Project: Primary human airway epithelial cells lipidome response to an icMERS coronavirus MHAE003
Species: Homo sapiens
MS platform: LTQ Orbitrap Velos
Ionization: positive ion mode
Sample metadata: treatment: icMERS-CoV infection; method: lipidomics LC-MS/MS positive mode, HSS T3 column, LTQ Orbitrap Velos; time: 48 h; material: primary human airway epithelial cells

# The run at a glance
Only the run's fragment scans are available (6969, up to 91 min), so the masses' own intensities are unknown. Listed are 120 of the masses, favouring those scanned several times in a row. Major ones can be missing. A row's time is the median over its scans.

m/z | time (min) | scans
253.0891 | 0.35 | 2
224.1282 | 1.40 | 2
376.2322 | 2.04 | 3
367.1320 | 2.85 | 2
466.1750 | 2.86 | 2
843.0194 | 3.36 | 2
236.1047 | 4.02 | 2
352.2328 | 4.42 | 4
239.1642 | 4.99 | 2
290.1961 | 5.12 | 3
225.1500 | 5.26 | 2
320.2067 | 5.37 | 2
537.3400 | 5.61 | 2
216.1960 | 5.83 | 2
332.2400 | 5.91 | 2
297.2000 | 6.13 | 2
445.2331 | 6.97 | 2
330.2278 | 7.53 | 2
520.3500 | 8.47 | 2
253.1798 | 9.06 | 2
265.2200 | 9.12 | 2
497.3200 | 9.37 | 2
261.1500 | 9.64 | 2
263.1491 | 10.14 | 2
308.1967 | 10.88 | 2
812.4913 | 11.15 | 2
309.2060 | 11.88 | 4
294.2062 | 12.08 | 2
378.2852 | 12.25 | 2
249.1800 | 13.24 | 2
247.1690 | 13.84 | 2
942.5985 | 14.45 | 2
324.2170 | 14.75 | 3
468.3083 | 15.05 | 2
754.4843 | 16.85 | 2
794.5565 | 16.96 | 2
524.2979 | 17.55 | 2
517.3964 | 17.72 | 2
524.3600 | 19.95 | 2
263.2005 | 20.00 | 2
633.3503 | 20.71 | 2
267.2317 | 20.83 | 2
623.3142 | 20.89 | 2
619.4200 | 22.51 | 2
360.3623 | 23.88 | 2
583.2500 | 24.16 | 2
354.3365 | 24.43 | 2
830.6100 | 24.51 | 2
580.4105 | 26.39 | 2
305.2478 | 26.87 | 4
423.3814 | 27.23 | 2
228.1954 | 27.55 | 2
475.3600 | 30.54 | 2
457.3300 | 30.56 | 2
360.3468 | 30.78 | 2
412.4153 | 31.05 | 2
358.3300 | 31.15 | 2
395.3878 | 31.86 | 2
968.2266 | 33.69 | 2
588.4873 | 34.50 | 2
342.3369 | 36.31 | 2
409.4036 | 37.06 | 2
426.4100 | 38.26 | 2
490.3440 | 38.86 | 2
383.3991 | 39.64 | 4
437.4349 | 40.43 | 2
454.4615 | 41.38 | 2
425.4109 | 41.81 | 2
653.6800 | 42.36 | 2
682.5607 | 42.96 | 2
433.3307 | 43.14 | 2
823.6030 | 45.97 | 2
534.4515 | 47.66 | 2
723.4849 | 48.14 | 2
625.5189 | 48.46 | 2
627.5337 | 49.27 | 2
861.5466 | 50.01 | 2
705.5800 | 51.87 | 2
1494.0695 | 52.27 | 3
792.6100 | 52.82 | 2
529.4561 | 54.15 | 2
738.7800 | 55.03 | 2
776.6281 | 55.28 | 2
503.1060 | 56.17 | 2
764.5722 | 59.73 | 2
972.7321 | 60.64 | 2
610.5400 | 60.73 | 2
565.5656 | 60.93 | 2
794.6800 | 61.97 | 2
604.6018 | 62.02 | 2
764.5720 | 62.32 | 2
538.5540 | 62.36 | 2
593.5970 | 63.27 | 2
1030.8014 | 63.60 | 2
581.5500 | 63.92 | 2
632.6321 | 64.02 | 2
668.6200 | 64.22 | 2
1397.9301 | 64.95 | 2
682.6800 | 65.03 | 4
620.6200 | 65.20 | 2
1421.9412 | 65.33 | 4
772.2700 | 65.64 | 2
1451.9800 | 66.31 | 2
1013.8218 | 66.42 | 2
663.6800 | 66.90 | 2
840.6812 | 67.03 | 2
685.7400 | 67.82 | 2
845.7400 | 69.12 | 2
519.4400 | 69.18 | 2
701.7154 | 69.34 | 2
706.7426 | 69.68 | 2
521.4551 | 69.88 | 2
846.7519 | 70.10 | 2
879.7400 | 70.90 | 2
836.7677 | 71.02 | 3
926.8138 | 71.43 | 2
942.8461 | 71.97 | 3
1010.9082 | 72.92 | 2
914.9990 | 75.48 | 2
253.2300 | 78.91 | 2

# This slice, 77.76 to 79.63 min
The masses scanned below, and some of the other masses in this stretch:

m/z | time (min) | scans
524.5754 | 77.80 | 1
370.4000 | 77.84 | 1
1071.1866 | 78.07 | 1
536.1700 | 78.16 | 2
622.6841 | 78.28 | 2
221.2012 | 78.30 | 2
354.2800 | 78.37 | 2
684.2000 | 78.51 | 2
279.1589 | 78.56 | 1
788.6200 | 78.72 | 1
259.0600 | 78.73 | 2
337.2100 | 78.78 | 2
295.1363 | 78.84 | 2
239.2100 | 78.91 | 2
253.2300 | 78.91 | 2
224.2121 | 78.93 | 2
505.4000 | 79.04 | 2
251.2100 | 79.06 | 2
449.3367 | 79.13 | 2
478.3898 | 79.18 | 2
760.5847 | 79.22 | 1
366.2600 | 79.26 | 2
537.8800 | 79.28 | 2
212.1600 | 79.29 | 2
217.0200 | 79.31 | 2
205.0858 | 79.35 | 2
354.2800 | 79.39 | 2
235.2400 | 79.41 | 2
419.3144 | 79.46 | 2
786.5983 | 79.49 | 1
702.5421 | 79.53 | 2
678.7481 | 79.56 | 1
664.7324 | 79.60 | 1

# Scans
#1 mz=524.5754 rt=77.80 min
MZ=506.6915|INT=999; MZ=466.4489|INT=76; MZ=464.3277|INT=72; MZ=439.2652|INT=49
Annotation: Ion formula probably C35H74NO+.

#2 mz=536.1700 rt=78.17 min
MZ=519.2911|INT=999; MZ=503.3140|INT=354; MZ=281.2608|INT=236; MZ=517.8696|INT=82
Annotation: Reads as siloxane background ion. This scan alone may not settle the call. Confidence 0.93.

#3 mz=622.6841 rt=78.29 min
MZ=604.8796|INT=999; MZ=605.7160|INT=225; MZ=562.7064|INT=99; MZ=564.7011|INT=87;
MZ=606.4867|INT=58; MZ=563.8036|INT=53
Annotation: Reads as inorganic or metal-containing ion. Confidence 0.65.

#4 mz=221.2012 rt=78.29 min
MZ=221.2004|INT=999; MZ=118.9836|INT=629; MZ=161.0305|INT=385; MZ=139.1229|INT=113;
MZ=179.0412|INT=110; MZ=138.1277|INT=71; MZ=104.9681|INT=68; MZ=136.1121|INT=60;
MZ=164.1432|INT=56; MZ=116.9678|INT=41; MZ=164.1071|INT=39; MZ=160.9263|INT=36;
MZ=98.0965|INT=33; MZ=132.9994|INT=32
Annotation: Ion formula probably C14H25N2+. Another ion of the same compound would help confirm this.

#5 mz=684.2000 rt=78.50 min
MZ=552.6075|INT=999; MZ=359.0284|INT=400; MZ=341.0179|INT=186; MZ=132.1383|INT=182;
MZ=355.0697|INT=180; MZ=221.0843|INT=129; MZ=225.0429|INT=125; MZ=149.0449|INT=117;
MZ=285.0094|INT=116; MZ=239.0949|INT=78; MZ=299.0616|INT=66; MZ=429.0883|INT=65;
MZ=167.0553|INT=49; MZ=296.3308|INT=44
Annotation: Reads as siloxane background ion. Confidence 0.95.

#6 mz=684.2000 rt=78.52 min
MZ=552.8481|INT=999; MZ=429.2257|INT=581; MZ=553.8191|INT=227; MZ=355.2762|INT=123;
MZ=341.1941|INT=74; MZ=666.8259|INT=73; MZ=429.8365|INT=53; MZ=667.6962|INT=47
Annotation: Reads as siloxane background ion. This scan alone may not settle the call. Confidence 0.93.

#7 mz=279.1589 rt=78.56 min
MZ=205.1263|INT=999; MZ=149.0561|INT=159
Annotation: Ion formula probably C16H23O4+. Some main peaks are unassigned, so the spectrum may be mixed.

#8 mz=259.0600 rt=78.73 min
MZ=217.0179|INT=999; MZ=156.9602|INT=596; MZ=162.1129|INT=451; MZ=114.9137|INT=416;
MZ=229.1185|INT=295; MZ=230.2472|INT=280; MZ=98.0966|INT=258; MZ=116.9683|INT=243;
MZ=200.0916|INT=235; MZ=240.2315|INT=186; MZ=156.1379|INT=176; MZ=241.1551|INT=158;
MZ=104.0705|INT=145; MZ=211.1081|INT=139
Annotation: Fragments with one fitting formula: 104.0705 C4H10NO2+, 98.0966 C6H12N+.

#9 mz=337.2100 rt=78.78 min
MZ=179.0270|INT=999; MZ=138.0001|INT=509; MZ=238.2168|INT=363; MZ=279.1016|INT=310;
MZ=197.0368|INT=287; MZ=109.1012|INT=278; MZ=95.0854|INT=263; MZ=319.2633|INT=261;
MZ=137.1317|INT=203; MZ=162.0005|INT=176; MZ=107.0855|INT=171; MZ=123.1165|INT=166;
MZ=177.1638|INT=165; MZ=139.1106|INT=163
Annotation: Fragments with one fitting formula: 137.1317 C10H17+, 123.1165 C9H15+, 109.1012 C8H13+, 107.0855 C8H11+, 95.0854 C7H11+.

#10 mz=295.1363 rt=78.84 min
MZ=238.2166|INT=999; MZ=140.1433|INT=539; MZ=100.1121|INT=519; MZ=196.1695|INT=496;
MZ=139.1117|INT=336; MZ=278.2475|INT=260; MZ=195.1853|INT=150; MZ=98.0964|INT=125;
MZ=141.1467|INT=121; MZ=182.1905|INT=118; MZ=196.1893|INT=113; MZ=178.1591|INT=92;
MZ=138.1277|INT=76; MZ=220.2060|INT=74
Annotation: Fragments with one fitting formula: 100.1121 C6H14N+, 98.0964 C6H12N+.

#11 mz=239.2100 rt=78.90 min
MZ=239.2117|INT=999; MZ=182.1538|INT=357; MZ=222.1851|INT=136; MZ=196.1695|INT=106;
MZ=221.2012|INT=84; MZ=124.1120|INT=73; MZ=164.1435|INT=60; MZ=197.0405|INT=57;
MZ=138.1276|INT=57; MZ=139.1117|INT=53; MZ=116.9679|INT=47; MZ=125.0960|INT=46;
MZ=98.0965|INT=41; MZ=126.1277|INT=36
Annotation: Likely formula C14H26N2O ([M+H]+, ion C14H27N2O+). Confidence 0.71.
Peak formulas, by exact mass: 239.2117 = precursor; 222.1851 = C14H24NO+ (NH3 lost); 221.2012 = C14H25N2+ (H2O lost); 196.1695 = C12H22NO+ (C2H5N lost); 182.1538 = C11H20NO+ (C3H7N lost); 164.1435 = C11H18N+ (C3H9NO lost); 139.1117 = C9H15O+ (C5H12N2 lost); 138.1276 = C9H16N+ (C5H11NO lost); 126.1277 = C8H16N+ (C6H11NO lost); 125.0960 = C8H13O+ (C6H14N2 lost); 124.1120 = C8H14N+ (C6H13NO lost); 98.0965 = C6H12N+ (C8H15NO lost)

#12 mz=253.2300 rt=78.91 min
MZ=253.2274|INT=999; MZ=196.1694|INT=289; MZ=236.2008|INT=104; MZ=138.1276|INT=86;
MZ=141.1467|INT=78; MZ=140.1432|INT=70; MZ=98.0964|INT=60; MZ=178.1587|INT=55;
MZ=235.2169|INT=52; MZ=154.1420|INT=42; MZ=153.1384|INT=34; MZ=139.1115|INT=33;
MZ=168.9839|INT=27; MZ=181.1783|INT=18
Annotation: Likely formula C15H28N2O ([M+H]+, ion C15H29N2O+). Confidence 0.74.
Peak formulas, by exact mass: 253.2274 = precursor; 236.2008 = C15H26NO+ (NH3 lost); 235.2169 = C15H27N2+ (H2O lost); 196.1694 = C12H22NO+ (C3H7N lost); 178.1587 = C12H20N+ (C3H9NO lost); 153.1384 = C9H17N2+ (C6H12O lost); 140.1432 = C9H18N+ (C6H11NO lost); 139.1115 = C9H15O+ (C6H14N2 lost); 138.1276 = C9H16N+ (C6H13NO lost); 98.0964 = C6H12N+ (C9H17NO lost)

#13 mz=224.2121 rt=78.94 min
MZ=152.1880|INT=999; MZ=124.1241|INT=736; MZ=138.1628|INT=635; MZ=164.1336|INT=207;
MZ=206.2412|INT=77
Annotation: Composition C13H26N3+; not identified further. This scan alone may not settle the call. Some main peaks are unassigned, so the spectrum may be mixed.

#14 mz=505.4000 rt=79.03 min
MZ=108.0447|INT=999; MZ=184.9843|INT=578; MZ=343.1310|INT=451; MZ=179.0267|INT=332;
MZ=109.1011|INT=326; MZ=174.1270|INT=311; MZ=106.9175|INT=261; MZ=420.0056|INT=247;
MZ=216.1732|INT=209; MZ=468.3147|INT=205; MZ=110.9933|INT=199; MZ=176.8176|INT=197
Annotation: Fragments with one fitting formula: 174.1270 C12H16N+, 109.1011 C8H13+, 108.0447 C6H6NO+.

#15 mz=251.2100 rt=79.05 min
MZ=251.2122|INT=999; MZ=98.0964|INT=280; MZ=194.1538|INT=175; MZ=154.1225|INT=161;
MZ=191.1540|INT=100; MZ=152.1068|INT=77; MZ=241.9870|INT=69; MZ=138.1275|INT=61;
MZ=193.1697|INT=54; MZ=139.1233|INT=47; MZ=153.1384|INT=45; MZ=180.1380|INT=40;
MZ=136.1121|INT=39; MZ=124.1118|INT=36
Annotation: Formula candidates: C15H27N2O+ 0.86. The first would be C15H26N2O as [M+H]+. If C15H27N2O+: peaks explained: 194.1538 C12H20NO+, 193.1697 C12H21N2+, 191.1540 C12H19N2+, 180.1380 C11H18NO+, 154.1225 C9H16NO+, 153.1384 C9H17N2+, 152.1068 C9H14NO+, 139.1233 C8H15N2+, 138.1275 C9H16N+, 136.1121 C9H14N+, 124.1118 C8H14N+, 98.0964 C6H12N+.

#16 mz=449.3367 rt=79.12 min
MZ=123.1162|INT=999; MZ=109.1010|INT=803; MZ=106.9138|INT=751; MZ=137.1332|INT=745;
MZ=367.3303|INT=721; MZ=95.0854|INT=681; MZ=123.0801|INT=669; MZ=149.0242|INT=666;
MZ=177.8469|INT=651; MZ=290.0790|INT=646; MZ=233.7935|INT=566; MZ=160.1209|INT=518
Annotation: Ion formula probably C26H45N2O4+. This scan alone may not settle the call. Confidence 0.69.
Peak formulas, by exact mass: 367.3303 = C22H43N2O2+ (C4H2O2 lost); 149.0242 = C8H5O3+; 137.1332 = C10H17+; 123.1162 = C9H15+; 123.0801 = C8H11O+; 109.1010 = C8H13+; 95.0854 = C7H11+

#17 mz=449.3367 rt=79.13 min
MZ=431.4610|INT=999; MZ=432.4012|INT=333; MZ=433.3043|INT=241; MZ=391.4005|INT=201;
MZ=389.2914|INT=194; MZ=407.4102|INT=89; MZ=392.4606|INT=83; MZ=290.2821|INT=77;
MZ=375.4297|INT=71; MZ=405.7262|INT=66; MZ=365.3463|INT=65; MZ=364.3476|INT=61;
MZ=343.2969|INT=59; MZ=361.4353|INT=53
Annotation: Ion formula probably C26H45N2O4+. This scan alone may not settle the call. Some main peaks are unassigned, so the spectrum may be mixed.

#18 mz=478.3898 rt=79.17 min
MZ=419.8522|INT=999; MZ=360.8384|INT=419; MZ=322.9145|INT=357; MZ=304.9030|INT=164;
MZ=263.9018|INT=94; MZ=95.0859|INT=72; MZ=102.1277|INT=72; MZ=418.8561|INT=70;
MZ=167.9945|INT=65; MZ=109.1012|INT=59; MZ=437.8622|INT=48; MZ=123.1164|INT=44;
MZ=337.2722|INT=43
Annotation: Fragments with one fitting formula: 109.1012 C8H13+, 102.1277 C6H16N+, 95.0859 C7H11+.

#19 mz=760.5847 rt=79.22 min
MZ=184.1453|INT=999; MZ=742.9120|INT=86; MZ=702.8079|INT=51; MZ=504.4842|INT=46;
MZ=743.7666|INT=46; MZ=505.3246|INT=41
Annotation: Ion formula probably C42H83NO8P+. Confidence 0.90. Class: Glycerophospholipids.

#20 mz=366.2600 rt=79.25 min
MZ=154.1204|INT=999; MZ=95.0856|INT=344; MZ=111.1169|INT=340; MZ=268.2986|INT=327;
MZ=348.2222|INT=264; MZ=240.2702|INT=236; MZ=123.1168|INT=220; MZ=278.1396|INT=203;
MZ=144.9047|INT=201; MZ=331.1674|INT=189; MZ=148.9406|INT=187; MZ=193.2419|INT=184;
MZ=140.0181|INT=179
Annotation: Fragments with one fitting formula: 123.1168 C9H15+, 111.1169 C8H15+, 95.0856 C7H11+.

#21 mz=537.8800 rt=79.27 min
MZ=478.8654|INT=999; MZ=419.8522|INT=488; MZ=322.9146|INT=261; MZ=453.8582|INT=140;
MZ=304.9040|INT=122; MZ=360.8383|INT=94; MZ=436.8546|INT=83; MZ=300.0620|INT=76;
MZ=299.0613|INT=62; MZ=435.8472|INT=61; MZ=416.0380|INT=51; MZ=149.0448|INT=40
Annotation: Reads as inorganic or metal-containing ion. Confidence 0.80.

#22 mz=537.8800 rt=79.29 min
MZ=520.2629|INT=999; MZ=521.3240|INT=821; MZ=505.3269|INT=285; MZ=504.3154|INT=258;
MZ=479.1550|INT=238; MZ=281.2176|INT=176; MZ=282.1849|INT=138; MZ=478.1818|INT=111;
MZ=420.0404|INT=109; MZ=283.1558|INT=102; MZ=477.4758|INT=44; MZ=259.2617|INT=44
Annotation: Reads as inorganic or metal-containing ion. This scan alone may not settle the call. Confidence 0.78.

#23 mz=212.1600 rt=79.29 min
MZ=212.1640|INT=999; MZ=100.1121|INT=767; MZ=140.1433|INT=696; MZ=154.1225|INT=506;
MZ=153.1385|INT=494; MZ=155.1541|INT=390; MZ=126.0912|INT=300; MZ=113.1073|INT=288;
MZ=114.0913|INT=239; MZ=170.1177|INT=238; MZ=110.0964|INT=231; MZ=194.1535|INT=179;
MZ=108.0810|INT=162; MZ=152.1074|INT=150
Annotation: Unassigned.

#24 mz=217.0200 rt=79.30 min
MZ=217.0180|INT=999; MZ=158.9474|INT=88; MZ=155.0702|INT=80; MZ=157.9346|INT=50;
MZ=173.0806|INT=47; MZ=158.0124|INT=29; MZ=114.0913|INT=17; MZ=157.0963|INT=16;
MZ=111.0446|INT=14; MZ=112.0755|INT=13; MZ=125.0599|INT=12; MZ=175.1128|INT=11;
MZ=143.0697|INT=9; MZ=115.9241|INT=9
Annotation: No confident match or formula.

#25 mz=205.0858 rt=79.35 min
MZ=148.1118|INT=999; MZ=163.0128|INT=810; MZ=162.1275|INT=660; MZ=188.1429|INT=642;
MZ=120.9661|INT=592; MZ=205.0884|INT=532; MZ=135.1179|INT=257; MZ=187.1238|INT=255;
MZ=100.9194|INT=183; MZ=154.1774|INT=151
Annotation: No annotation.

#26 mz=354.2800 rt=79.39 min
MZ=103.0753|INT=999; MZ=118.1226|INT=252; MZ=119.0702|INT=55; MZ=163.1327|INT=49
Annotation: Fragments with one fitting formula: 119.0702 C5H11O3+, 118.1226 C6H16NO+, 103.0753 C5H11O2+.

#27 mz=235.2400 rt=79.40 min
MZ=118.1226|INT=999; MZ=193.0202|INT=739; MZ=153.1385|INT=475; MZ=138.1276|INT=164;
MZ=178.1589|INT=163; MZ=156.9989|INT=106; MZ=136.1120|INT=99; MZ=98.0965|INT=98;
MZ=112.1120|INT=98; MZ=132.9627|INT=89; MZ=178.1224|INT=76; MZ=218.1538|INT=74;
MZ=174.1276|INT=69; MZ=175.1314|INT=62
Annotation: The ion at 118.1226 would be the monomer if this is a proton-bound dimer.

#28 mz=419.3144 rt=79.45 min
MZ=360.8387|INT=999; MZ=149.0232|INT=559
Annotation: Likely formula C26H42O4 ([M+H]+, ion C26H43O4+). Some main peaks are unassigned, so the spectrum may be mixed.

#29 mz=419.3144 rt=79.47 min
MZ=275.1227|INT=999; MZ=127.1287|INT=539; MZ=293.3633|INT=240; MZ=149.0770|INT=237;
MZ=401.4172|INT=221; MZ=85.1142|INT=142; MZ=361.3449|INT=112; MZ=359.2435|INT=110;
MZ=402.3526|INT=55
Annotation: Ion formula probably C26H43O4+. This scan alone may not settle the call. Some main peaks are unassigned, so the spectrum may be mixed.

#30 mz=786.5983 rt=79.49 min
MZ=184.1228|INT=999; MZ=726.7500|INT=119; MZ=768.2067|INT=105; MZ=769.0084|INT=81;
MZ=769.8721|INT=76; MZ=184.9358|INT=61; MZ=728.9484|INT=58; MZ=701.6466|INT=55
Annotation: Ion formula probably C44H85NO8P+. Some main peaks are unassigned, so the spectrum may be mixed.

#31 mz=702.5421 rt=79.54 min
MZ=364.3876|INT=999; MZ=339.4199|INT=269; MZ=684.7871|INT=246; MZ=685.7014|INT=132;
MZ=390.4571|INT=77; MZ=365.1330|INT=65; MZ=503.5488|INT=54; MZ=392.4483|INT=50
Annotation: Composition C39H77NO7P+; not identified further. This scan alone may not settle the call. Some main peaks are unassigned, so the spectrum may be mixed.

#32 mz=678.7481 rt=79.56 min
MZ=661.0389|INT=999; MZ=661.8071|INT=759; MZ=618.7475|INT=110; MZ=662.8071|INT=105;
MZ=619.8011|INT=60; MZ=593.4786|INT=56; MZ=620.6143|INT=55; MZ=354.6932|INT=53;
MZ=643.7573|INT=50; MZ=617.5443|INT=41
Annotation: Reads as inorganic or metal-containing ion. Confidence 0.65.

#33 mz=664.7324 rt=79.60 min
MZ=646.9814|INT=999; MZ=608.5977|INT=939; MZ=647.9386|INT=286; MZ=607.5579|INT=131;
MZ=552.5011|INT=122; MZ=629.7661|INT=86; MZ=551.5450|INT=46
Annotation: Reads as inorganic or metal-containing ion. This scan alone may not settle the call. Confidence 0.78.

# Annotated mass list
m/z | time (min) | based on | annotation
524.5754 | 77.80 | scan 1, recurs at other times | tentatively C35H74NO+ (perhaps background, or a peak's tail)
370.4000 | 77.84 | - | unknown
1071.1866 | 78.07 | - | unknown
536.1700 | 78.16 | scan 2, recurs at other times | probably a siloxane background ion (perhaps background, or a peak's tail)
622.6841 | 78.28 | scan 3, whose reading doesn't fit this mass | unknown
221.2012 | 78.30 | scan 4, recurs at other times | tentatively C14H25N2+ (perhaps background, or a peak's tail)
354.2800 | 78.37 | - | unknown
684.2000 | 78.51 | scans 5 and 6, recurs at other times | probably a siloxane background ion (perhaps background, or a peak's tail)
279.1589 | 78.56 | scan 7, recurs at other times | tentatively C16H23O4+ (the spectrum may be mixed) (perhaps background, or a peak's tail)
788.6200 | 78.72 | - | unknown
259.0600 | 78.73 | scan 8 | unknown
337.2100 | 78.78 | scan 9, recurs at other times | unknown (perhaps background, or a peak's tail)
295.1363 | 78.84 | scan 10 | unknown
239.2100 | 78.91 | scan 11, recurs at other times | probably C14H26N2O [M+H]+ (perhaps background, or a peak's tail)
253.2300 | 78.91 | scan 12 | probably C15H28N2O [M+H]+
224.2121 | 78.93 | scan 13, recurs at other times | probably C13H26N3+ (the spectrum may be mixed) (perhaps background, or a peak's tail)
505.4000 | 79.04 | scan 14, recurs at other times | unknown (perhaps background, or a peak's tail)
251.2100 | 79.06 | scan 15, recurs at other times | unknown (perhaps background, or a peak's tail)
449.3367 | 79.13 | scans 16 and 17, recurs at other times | tentatively C26H45N2O4+ (perhaps background, or a peak's tail)
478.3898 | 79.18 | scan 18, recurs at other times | unknown (perhaps background, or a peak's tail)
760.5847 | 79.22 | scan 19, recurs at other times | tentatively C42H83NO8P+ (perhaps background, or a peak's tail)
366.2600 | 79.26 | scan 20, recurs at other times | unknown (perhaps background, or a peak's tail)
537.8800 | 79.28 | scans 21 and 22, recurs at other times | probably an inorganic or metal-containing ion (perhaps background, or a peak's tail)
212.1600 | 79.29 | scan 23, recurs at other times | unknown (perhaps background, or a peak's tail)
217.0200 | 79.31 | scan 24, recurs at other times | unknown (perhaps background, or a peak's tail)
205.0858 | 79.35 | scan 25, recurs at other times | unknown (perhaps background, or a peak's tail)
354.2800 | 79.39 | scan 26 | unknown
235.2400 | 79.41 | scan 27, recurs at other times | unknown (perhaps background, or a peak's tail)
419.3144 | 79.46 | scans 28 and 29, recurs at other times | probably C26H42O4 [M+H]+ (the spectrum may be mixed) (perhaps background, or a peak's tail)
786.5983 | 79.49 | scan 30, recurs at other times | tentatively C44H85NO8P+ (the spectrum may be mixed) (perhaps background, or a peak's tail)
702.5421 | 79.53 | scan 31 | probably C39H77NO7P+ (the spectrum may be mixed)
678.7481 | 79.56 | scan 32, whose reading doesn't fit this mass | unknown
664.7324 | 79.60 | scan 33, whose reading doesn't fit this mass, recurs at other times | unknown (perhaps background, or a peak's tail)